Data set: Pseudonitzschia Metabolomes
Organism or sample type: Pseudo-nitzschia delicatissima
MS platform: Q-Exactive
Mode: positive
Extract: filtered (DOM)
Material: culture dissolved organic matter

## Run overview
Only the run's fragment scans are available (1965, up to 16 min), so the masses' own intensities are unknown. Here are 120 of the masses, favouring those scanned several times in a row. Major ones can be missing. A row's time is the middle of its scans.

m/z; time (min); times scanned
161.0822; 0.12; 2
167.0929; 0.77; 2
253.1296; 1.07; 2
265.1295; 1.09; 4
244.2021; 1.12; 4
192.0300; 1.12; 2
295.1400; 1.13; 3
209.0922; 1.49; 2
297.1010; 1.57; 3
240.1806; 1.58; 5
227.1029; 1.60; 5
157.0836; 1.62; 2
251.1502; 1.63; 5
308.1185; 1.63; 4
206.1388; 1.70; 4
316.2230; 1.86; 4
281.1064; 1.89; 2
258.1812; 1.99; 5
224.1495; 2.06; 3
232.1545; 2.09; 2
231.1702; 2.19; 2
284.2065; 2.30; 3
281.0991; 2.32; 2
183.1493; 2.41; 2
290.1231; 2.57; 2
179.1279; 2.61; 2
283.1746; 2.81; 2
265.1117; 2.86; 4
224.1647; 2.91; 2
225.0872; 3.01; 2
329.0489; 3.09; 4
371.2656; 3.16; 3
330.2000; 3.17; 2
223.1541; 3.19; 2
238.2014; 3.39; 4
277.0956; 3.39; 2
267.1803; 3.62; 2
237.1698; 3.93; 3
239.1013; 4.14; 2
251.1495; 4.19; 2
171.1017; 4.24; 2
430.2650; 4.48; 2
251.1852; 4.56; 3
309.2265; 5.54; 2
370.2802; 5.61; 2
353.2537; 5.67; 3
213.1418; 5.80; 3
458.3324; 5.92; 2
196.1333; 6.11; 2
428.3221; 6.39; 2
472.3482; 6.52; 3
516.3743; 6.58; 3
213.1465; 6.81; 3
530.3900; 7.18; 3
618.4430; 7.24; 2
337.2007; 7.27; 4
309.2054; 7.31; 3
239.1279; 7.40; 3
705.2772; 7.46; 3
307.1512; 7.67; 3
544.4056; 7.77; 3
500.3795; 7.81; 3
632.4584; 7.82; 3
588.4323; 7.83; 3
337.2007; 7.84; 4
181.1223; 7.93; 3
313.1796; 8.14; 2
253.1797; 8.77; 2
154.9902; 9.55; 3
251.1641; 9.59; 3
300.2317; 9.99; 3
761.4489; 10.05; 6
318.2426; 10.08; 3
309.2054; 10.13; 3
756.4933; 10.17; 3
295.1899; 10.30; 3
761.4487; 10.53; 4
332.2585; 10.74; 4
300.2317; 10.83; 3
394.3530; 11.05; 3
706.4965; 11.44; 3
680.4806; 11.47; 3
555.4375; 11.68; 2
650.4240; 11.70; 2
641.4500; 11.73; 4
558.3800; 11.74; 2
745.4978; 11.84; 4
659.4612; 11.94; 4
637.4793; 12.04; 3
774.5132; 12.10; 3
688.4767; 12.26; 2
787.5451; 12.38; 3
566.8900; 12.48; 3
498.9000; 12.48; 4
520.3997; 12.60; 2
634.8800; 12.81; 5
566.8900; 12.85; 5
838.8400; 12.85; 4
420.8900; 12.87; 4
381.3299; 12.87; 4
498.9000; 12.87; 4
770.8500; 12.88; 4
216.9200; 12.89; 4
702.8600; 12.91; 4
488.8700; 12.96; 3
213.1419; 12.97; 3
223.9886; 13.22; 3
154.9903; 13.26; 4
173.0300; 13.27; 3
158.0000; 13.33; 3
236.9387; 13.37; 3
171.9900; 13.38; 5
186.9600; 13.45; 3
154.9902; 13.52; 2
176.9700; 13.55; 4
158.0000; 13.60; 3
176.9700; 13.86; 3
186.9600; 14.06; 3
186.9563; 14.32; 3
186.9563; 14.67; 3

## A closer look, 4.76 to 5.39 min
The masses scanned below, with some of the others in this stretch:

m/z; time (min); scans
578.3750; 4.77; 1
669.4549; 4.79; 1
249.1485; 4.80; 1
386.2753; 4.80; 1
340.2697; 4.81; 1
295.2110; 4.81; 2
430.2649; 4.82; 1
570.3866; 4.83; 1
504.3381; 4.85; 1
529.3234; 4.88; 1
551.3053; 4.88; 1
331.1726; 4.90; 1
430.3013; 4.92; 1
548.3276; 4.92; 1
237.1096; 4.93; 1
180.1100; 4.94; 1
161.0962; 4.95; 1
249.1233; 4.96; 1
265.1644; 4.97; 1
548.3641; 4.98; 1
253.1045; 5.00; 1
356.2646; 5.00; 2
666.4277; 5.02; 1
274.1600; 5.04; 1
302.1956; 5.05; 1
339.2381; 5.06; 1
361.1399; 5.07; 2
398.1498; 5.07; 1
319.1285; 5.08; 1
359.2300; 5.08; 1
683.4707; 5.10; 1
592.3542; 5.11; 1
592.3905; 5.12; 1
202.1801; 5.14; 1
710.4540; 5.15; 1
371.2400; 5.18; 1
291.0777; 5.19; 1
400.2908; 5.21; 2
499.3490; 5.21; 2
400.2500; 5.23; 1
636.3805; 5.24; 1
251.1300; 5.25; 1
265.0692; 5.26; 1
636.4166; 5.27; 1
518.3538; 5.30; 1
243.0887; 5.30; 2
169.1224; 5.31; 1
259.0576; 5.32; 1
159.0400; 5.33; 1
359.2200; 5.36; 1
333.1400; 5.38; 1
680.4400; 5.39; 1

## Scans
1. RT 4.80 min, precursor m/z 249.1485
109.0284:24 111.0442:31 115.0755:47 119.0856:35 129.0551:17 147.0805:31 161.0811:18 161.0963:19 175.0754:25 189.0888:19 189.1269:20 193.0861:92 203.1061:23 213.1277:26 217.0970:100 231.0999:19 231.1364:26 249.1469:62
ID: Neutral losses: 2 H2O to 213.1277, C2H6O to 203.1061, C4H8 to 193.0861, C2H4O2 to 189.1269. By mass alone: 129.0551 C6H9O3+, 119.0856 C9H11+, 115.0755 C6H11O2+, 111.0442 C6H7O2+, 109.0284 C6H5O2+.

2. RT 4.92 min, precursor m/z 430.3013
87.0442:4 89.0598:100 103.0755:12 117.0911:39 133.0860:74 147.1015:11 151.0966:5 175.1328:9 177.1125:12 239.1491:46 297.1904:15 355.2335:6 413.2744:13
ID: Likely formula C19H40O9 ([M+NH4]+, ion C19H44NO9+). Likely class: Organooxygen compounds.
Annotated peaks: 87.0442 C4H7O2+ | 89.0598 C4H9O2+ | 103.0755 C5H11O2+ | 117.0911 C6H13O2+ | 133.0860 C6H13O3+ | 147.1015 C7H15O3+ | 151.0966 C6H15O4+ | 175.1328 C9H19O3+ | 177.1125 C8H17O4+ | 239.1491 C10H23O6+ | 297.1904 C13H29O7+ | 355.2335 C16H35O8+ | 413.2744 C19H41O9+

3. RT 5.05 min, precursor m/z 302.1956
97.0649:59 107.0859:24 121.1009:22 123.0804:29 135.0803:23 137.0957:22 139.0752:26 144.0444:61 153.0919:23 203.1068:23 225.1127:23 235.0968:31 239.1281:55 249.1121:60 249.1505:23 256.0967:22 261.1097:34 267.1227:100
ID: Tentative composition C15H28NO5+. A better scan would help confirm this.
Annotated peaks: 97.0649 C6H9O+ | 107.0859 C8H11+ | 121.1009 C9H13+ | 123.0804 C8H11O+ | 135.0803 C9H11O+ | 137.0957 C9H13O+ | 139.0752 C8H11O2+ | 144.0444 C9H6NO+ | 153.0919 C9H13O2+ | 203.1068 C13H15O2+ | 225.1127 C12H17O4+ | 239.1281 C13H19O4+

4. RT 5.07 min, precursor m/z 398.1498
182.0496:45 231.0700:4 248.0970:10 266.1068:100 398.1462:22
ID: [M+H]+ of C16H23N5O5S; a weak lead is 2-Methylthioribosyl-trans-zeatin, CSc1nc(NCC=C(C)CO)c2ncn(C3OC(CO)C(O)C3O)c2n1 or something close to it.
Annotated peaks: 182.0496 C6H8N5S+ | 231.0700 C11H11N4S+ | 248.0970 C11H14N5S+ | 266.1068 C11H16N5OS+ | 398.1462 precursor
Structure candidates for C16H23N5O5S [M+H]+, most likely first: 2-Methylthioribosyl-trans-zeatin, CSc1nc(NCC=C(C)CO)c2ncn(C3OC(CO)C(O)C3O)c2n1 (27%) | something else (73%)

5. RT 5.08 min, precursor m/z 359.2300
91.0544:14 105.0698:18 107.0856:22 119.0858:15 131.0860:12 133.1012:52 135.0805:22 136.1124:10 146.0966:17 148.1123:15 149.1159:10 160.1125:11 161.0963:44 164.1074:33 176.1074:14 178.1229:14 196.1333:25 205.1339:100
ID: By mass alone: 164.1074 C10H14NO+, 160.1125 C11H14N+, 148.1123 C10H14N+, 146.0966 C10H12N+, 136.1124 C9H14N+, 135.0805 C9H11O+, 133.1012 C10H13+, 131.0860 C10H11+, 119.0858 C9H11+, 107.0856 C8H11+, 105.0698 C8H9+, 91.0544 C7H7+.

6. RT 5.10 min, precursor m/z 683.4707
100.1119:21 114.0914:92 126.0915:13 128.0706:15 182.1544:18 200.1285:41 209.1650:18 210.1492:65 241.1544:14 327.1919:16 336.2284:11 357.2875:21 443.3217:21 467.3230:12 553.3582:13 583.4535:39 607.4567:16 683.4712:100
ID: Likely formula C34H62N6O8 ([M+H]+, ion C34H63N6O8+).
Annotated peaks: 100.1119 C6H14N+ | 114.0914 C6H12NO+ | 126.0915 C7H12NO+ | 128.0706 C6H10NO2+ | 182.1544 C11H20NO+ | 200.1285 C10H18NO3+ | 209.1650 C12H21N2O+ | 210.1492 C12H20NO2+ | 241.1544 C12H21N2O3+ | 336.2284 C18H30N3O3+ | 443.3217 C22H43N4O5+ | 467.3230 C24H43N4O5+ | 553.3582 C28H49N4O7+ | 583.4535 C30H59N6O5+ | 683.4712 precursor

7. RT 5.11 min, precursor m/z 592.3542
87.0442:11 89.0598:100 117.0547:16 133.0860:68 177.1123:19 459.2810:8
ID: Likely formula C25H50O14 ([M+NH4]+, ion C25H54NO14+). Likely class: Carboxylic acids and derivatives.
Annotated peaks: 87.0442 C4H7O2+ | 89.0598 C4H9O2+ | 117.0547 C5H9O3+ | 133.0860 C6H13O3+ | 177.1123 C8H17O4+ | 459.2810 C20H43O11+
Structure candidates for C25H50O14 [M+NH4]+, most likely first: O=C(O)CCOCCOCCOCCOCCOCCOCCOCCOCCOCCOCCOCCO (13%) | O=COCCOCCOCCOCCOCCOCCOCCOCCOCCOCCOCCOCCO (in silico) (12%) | COC(=O)COCCOCCOCCOCCOCCOCCOCCOCCOCCOCCOCCO (9%) | something else (66%)

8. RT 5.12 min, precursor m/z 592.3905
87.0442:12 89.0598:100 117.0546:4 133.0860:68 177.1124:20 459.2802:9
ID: [M+NH4]+ of C26H54O13; a weak lead is OCCOCCOCCOCCOCCOCCCCOCCOCCOCCOCCOCCOCCO or something close to it. Likely class: Organooxygen compounds.
Annotated peaks: 87.0442 C4H7O2+ | 89.0598 C4H9O2+ | 117.0546 C5H9O3+ | 133.0860 C6H13O3+ | 177.1124 C8H17O4+ | 459.2802 C20H43O11+

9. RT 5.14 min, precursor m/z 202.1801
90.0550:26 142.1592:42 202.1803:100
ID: Likely formula C11H23NO2 ([M+H]+, ion C11H24NO2+). Likely class: Carboxylic acids and derivatives.
Annotated peaks: 90.0550 C3H8NO2+ | 142.1592 C9H20N+ | 202.1803 precursor
Structure candidates for C11H23NO2 [M+H]+, most likely first: 2-methoxy-N-octylacetamide, CCCCCCCCNC(=O)COC (15%) | 3-(octylamino)propanoic acid, CCCCCCCCNCCC(=O)O (8%) | 3-(6-methylheptylamino)propanoic acid, CC(C)CCCCCNCCC(=O)O (4%) | something else (73%)

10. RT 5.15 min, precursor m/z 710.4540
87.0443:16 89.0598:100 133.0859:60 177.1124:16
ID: Likely formula C31H64O16 ([M+NH4]+, ion C31H68NO16+). Likely class: Organooxygen compounds.
Annotated peaks: 87.0443 C4H7O2+ | 89.0598 C4H9O2+ | 133.0859 C6H13O3+ | 177.1124 C8H17O4+
Structure candidates for C31H64O16 [M+NH4]+, most likely first: COCCOCCOCCOCCOCCOCCOCCOCCOCCOCCOCCOCCOCCOCCOCCO (15%) | OCCOCCOCCOCCOCCOCCOCCCOCCOCCOCCOCCOCCOCCOCCOCCO (in silico) (3%) | CC(COCCOCCOCCOCCOCCOCCOCCO)OCCOCCOCCOCCOCCOCCOCCO (in silico) (3%) | OCCOCCOCCOCCOCCOCCOCCOCCCOCCOCCOCCOCCOCCOCCOCCO (in silico) (3%) | something else (76%)

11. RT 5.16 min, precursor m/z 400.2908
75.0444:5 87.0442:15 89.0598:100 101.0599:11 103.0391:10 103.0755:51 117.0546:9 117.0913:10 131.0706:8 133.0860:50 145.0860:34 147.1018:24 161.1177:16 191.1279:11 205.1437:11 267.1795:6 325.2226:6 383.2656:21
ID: Likely formula C18H38O8 ([M+NH4]+, ion C18H42NO8+). Likely class: Organooxygen compounds.
Annotated peaks: 75.0444 C3H7O2+ | 87.0442 C4H7O2+ | 89.0598 C4H9O2+ | 101.0599 C5H9O2+ | 103.0391 C4H7O3+ | 103.0755 C5H11O2+ | 117.0546 C5H9O3+ | 117.0913 C6H13O2+ | 131.0706 C6H11O3+ | 133.0860 C6H13O3+ | 145.0860 C7H13O3+ | 147.1018 C7H15O3+ | 161.1177 C8H17O3+ | 191.1279 C9H19O4+ | 205.1437 C10H21O4+ | 267.1795 C12H27O6+ | 325.2226 C15H33O7+ | 383.2656 C18H39O8+

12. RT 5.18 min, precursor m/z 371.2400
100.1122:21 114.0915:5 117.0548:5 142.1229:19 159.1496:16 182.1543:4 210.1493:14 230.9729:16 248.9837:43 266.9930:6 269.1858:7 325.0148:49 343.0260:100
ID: By mass alone: 159.1496 C8H19N2O+, 142.1229 C8H16NO+, 100.1122 C6H14N+.

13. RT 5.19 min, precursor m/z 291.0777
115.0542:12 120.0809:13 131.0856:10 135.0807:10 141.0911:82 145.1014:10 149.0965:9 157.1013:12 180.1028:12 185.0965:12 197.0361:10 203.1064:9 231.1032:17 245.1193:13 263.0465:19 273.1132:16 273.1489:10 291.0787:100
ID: Neutral losses: C2H4 to 263.0465. By mass alone: 157.1013 C12H13+, 149.0965 C10H13O+, 145.1014 C11H13+, 135.0807 C9H11O+, 131.0856 C10H11+, 115.0542 C9H7+. Ranked ion formulas (unconfirmed): C15H16O4P+, score 0.37.

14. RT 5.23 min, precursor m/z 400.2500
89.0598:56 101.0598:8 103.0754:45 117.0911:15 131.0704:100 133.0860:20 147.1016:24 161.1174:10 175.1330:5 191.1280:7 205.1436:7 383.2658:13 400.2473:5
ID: By mass alone: 161.1174 C8H17O3+, 147.1016 C7H15O3+, 133.0860 C6H13O3+, 131.0704 C6H11O3+, 117.0911 C6H13O2+, 103.0754 C5H11O2+, 101.0598 C5H9O2+, 89.0598 C4H9O2+. Often a marker: 133.0860 (polyethylene glycol unit), 89.0598 (polyethylene glycol unit); isomers are possible.

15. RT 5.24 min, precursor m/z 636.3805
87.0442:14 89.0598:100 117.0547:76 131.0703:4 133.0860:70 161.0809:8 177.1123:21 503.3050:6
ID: Likely COC(=O)COCCOCCOCCOCCOCCOCCOCCOCCOCCOCCOCCOCCO (C27H54O15, [M+NH4]+). Likely class: Carboxylic acids and derivatives.
Annotated peaks: 87.0442 C4H7O2+ | 89.0598 C4H9O2+ (*CCOCCO) | 117.0547 C5H9O3+ | 131.0703 C6H11O3+ | 133.0860 C6H13O3+ (*CCOCCOCCO) | 161.0809 C7H13O4+ | 177.1123 C8H17O4+ (*CCOCCOCCOCCO) | 503.3050 C22H47O12+
Structure candidates for C27H54O15 [M+NH4]+, most likely first: COC(=O)COCCOCCOCCOCCOCCOCCOCCOCCOCCOCCOCCOCCO (72%) | O=C(O)CCOCCOCCOCCOCCOCCOCCOCCOCCOCCOCCOCCOCCO (6%) | something else (22%)

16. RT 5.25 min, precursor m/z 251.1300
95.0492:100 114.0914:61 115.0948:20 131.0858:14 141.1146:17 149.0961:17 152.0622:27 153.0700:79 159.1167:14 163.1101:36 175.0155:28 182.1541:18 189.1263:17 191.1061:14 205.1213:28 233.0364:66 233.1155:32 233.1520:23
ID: By mass alone: 159.1167 C12H15+, 131.0858 C10H11+.

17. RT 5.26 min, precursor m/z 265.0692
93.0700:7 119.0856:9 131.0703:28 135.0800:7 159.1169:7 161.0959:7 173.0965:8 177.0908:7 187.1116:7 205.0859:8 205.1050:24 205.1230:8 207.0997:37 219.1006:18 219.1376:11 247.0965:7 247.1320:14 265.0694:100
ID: Ion formula C12H10N4NaO2+; adduct and structure open. Another ion of the same compound would help confirm this.

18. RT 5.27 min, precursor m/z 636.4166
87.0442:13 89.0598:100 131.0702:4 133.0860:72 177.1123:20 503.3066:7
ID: Likely formula C28H58O14 ([M+NH4]+, ion C28H62NO14+). Likely class: Organooxygen compounds.
Annotated peaks: 87.0442 C4H7O2+ | 89.0598 C4H9O2+ | 131.0702 C6H11O3+ | 133.0860 C6H13O3+ | 177.1123 C8H17O4+ | 503.3066 C22H47O12+
Structure candidates for C28H58O14 [M+NH4]+, most likely first: CCOCCOCCOCCOCCOCCOCCOCCOCCOCCOCCOCCOCCOCCO (19%) | OCCOCCOCCOCCOCCOCCOCCCCOCCOCCOCCOCCOCCOCCO (in silico) (13%) | something else (68%)

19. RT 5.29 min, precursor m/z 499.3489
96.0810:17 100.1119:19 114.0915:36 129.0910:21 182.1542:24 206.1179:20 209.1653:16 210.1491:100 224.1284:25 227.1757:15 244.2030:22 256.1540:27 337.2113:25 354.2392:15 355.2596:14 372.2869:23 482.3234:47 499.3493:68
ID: Likely formula C25H46N4O6 ([M+H]+, ion C25H47N4O6+). Likely class: Fatty Acyls.
Annotated peaks: 96.0810 C6H10N+ | 100.1119 C6H14N+ | 114.0915 C6H12NO+ | 129.0910 C7H13O2+ | 182.1542 C11H20NO+ | 206.1179 C12H16NO2+ | 209.1653 C12H21N2O+ | 210.1491 C12H20NO2+ | 224.1284 C12H18NO3+ | 227.1757 C12H23N2O2+ | 244.2030 C12H26N3O2+ | 256.1540 C13H22NO4+ | 337.2113 C18H29N2O4+ | 354.2392 C18H32N3O4+ | 355.2596 C19H35N2O4+ | 372.2869 C19H38N3O4+ | 482.3234 C25H44N3O6+ | 499.3493 precursor

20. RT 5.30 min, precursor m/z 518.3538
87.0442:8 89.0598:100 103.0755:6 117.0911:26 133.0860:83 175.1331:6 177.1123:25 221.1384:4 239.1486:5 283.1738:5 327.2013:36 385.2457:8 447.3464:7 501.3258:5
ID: Likely formula C23H48O11 ([M+NH4]+, ion C23H52NO11+). Likely class: Organooxygen compounds.
Annotated peaks: 87.0442 C4H7O2+ | 89.0598 C4H9O2+ | 103.0755 C5H11O2+ | 117.0911 C6H13O2+ | 133.0860 C6H13O3+ | 175.1331 C9H19O3+ | 177.1123 C8H17O4+ | 221.1384 C10H21O5+ | 239.1486 C10H23O6+ | 327.2013 C14H31O8+ | 501.3258 C23H49O11+
Structure candidates for C23H48O11 [M+NH4]+, most likely first: CC(CO)OCC(C)OCC(C)OCCOCCOCCOCCOCCOCCOCCO (in silico) (16%) | something else (84%)

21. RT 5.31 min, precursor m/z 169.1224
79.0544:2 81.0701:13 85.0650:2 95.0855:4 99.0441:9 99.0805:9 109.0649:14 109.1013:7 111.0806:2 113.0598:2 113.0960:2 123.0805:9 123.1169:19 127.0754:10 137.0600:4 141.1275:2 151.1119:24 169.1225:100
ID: Likely formula C10H16O2 ([M+H]+, ion C10H17O2+).
Annotated peaks: 79.0544 C6H7+ | 81.0701 C6H9+ | 85.0650 C5H9O+ | 95.0855 C7H11+ | 99.0441 C5H7O2+ | 99.0805 C6H11O+ | 109.0649 C7H9O+ | 109.1013 C8H13+ | 111.0806 C7H11O+ | 113.0598 C6H9O2+ | 113.0960 C7H13O+ | 123.0805 C8H11O+ | 123.1169 C9H15+ | 127.0754 C7H11O2+ | 141.1275 C9H17O+ | 151.1119 C10H15O+ | 169.1225 precursor
Structure candidates for C10H16O2 [M+H]+, most likely first: Chrysanthemic acid, CC(C)=CC1C(C(=O)O)C1(C)C (5%) | Geranic acid, CC(C)=CCCC(C)=CC(=O)O (5%) | diosphenol, CC1=C(O)C(=O)C(C(C)C)CC1 (5%) | something else (85%)

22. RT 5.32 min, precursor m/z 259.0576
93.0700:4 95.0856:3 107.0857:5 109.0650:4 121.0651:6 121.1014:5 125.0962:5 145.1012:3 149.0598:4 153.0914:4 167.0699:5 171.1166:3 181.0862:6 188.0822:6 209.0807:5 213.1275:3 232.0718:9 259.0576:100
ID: Tentative composition C12H12NaO5+.

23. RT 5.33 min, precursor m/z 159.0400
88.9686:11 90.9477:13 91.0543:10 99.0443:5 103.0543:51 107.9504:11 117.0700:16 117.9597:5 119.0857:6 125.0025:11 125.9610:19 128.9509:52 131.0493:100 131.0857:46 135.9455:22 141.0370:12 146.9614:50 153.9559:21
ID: By mass alone: 103.0543 C8H7+, 91.0543 C7H7+.

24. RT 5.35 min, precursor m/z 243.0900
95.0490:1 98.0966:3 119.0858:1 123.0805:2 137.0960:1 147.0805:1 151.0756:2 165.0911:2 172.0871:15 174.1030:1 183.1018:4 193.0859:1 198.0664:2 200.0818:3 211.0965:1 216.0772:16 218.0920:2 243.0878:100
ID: By mass alone: 151.0756 C9H11O2+, 137.0960 C9H13O+, 123.0805 C8H11O+, 119.0858 C9H11+, 98.0966 C6H12N+, 95.0490 C6H7O+.

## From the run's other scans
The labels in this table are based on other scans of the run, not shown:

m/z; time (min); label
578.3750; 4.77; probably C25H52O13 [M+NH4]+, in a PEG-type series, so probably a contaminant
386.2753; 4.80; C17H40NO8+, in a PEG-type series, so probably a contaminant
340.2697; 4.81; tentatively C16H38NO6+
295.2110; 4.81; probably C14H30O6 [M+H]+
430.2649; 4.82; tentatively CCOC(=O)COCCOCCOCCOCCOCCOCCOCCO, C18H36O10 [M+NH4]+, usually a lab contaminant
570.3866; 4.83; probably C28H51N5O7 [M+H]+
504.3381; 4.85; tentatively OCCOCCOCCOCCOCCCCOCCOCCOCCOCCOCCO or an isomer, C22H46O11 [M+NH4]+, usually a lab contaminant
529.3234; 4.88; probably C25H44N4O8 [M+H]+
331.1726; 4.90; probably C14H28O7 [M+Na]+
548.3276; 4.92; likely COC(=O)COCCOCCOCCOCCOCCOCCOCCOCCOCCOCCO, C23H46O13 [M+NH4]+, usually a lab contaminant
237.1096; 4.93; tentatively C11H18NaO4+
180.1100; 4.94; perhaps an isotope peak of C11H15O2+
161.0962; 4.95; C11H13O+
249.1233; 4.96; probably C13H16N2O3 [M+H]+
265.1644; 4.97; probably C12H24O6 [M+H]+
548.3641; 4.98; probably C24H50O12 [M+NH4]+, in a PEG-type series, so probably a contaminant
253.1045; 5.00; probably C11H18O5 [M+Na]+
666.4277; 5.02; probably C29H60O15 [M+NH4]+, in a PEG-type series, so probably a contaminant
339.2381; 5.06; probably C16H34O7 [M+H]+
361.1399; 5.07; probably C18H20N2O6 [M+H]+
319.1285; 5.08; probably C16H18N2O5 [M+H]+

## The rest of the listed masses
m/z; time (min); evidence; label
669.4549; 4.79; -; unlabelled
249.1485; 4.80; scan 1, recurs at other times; unlabelled (perhaps background, or a peak's tail)
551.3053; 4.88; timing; probably [M+Na]+ of the molecule that gives 529.3234 (C25H44N4O8)
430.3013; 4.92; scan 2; probably C19H40O9 [M+NH4]+, in a PEG-type series, so probably a contaminant
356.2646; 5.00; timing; probably [M+NH4]+ of the molecule that gives 339.2381 (C16H34O7)
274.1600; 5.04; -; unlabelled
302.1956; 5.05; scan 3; tentatively C15H28NO5+
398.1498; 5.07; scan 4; tentatively 2-Methylthioribosyl-trans-zeatin or an isomer, C16H23N5O5S [M+H]+
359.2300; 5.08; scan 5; unlabelled
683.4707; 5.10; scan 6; probably C34H62N6O8 [M+H]+
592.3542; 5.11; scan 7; probably C25H50O14 [M+NH4]+
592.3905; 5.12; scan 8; tentatively OCCOCCOCCOCCOCCOCCCCOCCOCCOCCOCCOCCOCCO or an isomer, C26H54O13 [M+NH4]+, usually a lab contaminant
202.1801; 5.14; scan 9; probably C11H23NO2 [M+H]+
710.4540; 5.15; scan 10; probably C31H64O16 [M+NH4]+, in a PEG-type series, so probably a contaminant
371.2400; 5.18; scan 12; unlabelled
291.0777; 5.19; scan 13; unlabelled
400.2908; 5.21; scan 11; probably C18H38O8 [M+NH4]+, in a PEG-type series, so probably a contaminant
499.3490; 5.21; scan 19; probably C25H46N4O6 [M+H]+
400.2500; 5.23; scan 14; unlabelled
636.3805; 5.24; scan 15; likely COC(=O)COCCOCCOCCOCCOCCOCCOCCOCCOCCOCCOCCOCCO, C27H54O15 [M+NH4]+, usually a lab contaminant
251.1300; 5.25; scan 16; unlabelled
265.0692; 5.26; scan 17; probably C12H10N4NaO2+
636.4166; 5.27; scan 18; probably C28H58O14 [M+NH4]+, in a PEG-type series, so probably a contaminant
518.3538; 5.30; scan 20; probably C23H48O11 [M+NH4]+, in a PEG-type series, so probably a contaminant
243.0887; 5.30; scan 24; unlabelled
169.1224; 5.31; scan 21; probably C10H16O2 [M+H]+
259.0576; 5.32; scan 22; tentatively C12H12NaO5+
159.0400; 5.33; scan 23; unlabelled
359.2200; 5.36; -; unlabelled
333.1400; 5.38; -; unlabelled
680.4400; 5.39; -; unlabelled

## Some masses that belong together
- At 4.88 min, 2 masses probably come from one molecule, C25H44N4O8: 529.3234 [M+H]+ and 551.3053 [M+Na]+.
- At 5.06 min, 2 masses probably come from one molecule, C16H34O7: 339.2381 [M+H]+ and 356.2646 [M+NH4]+.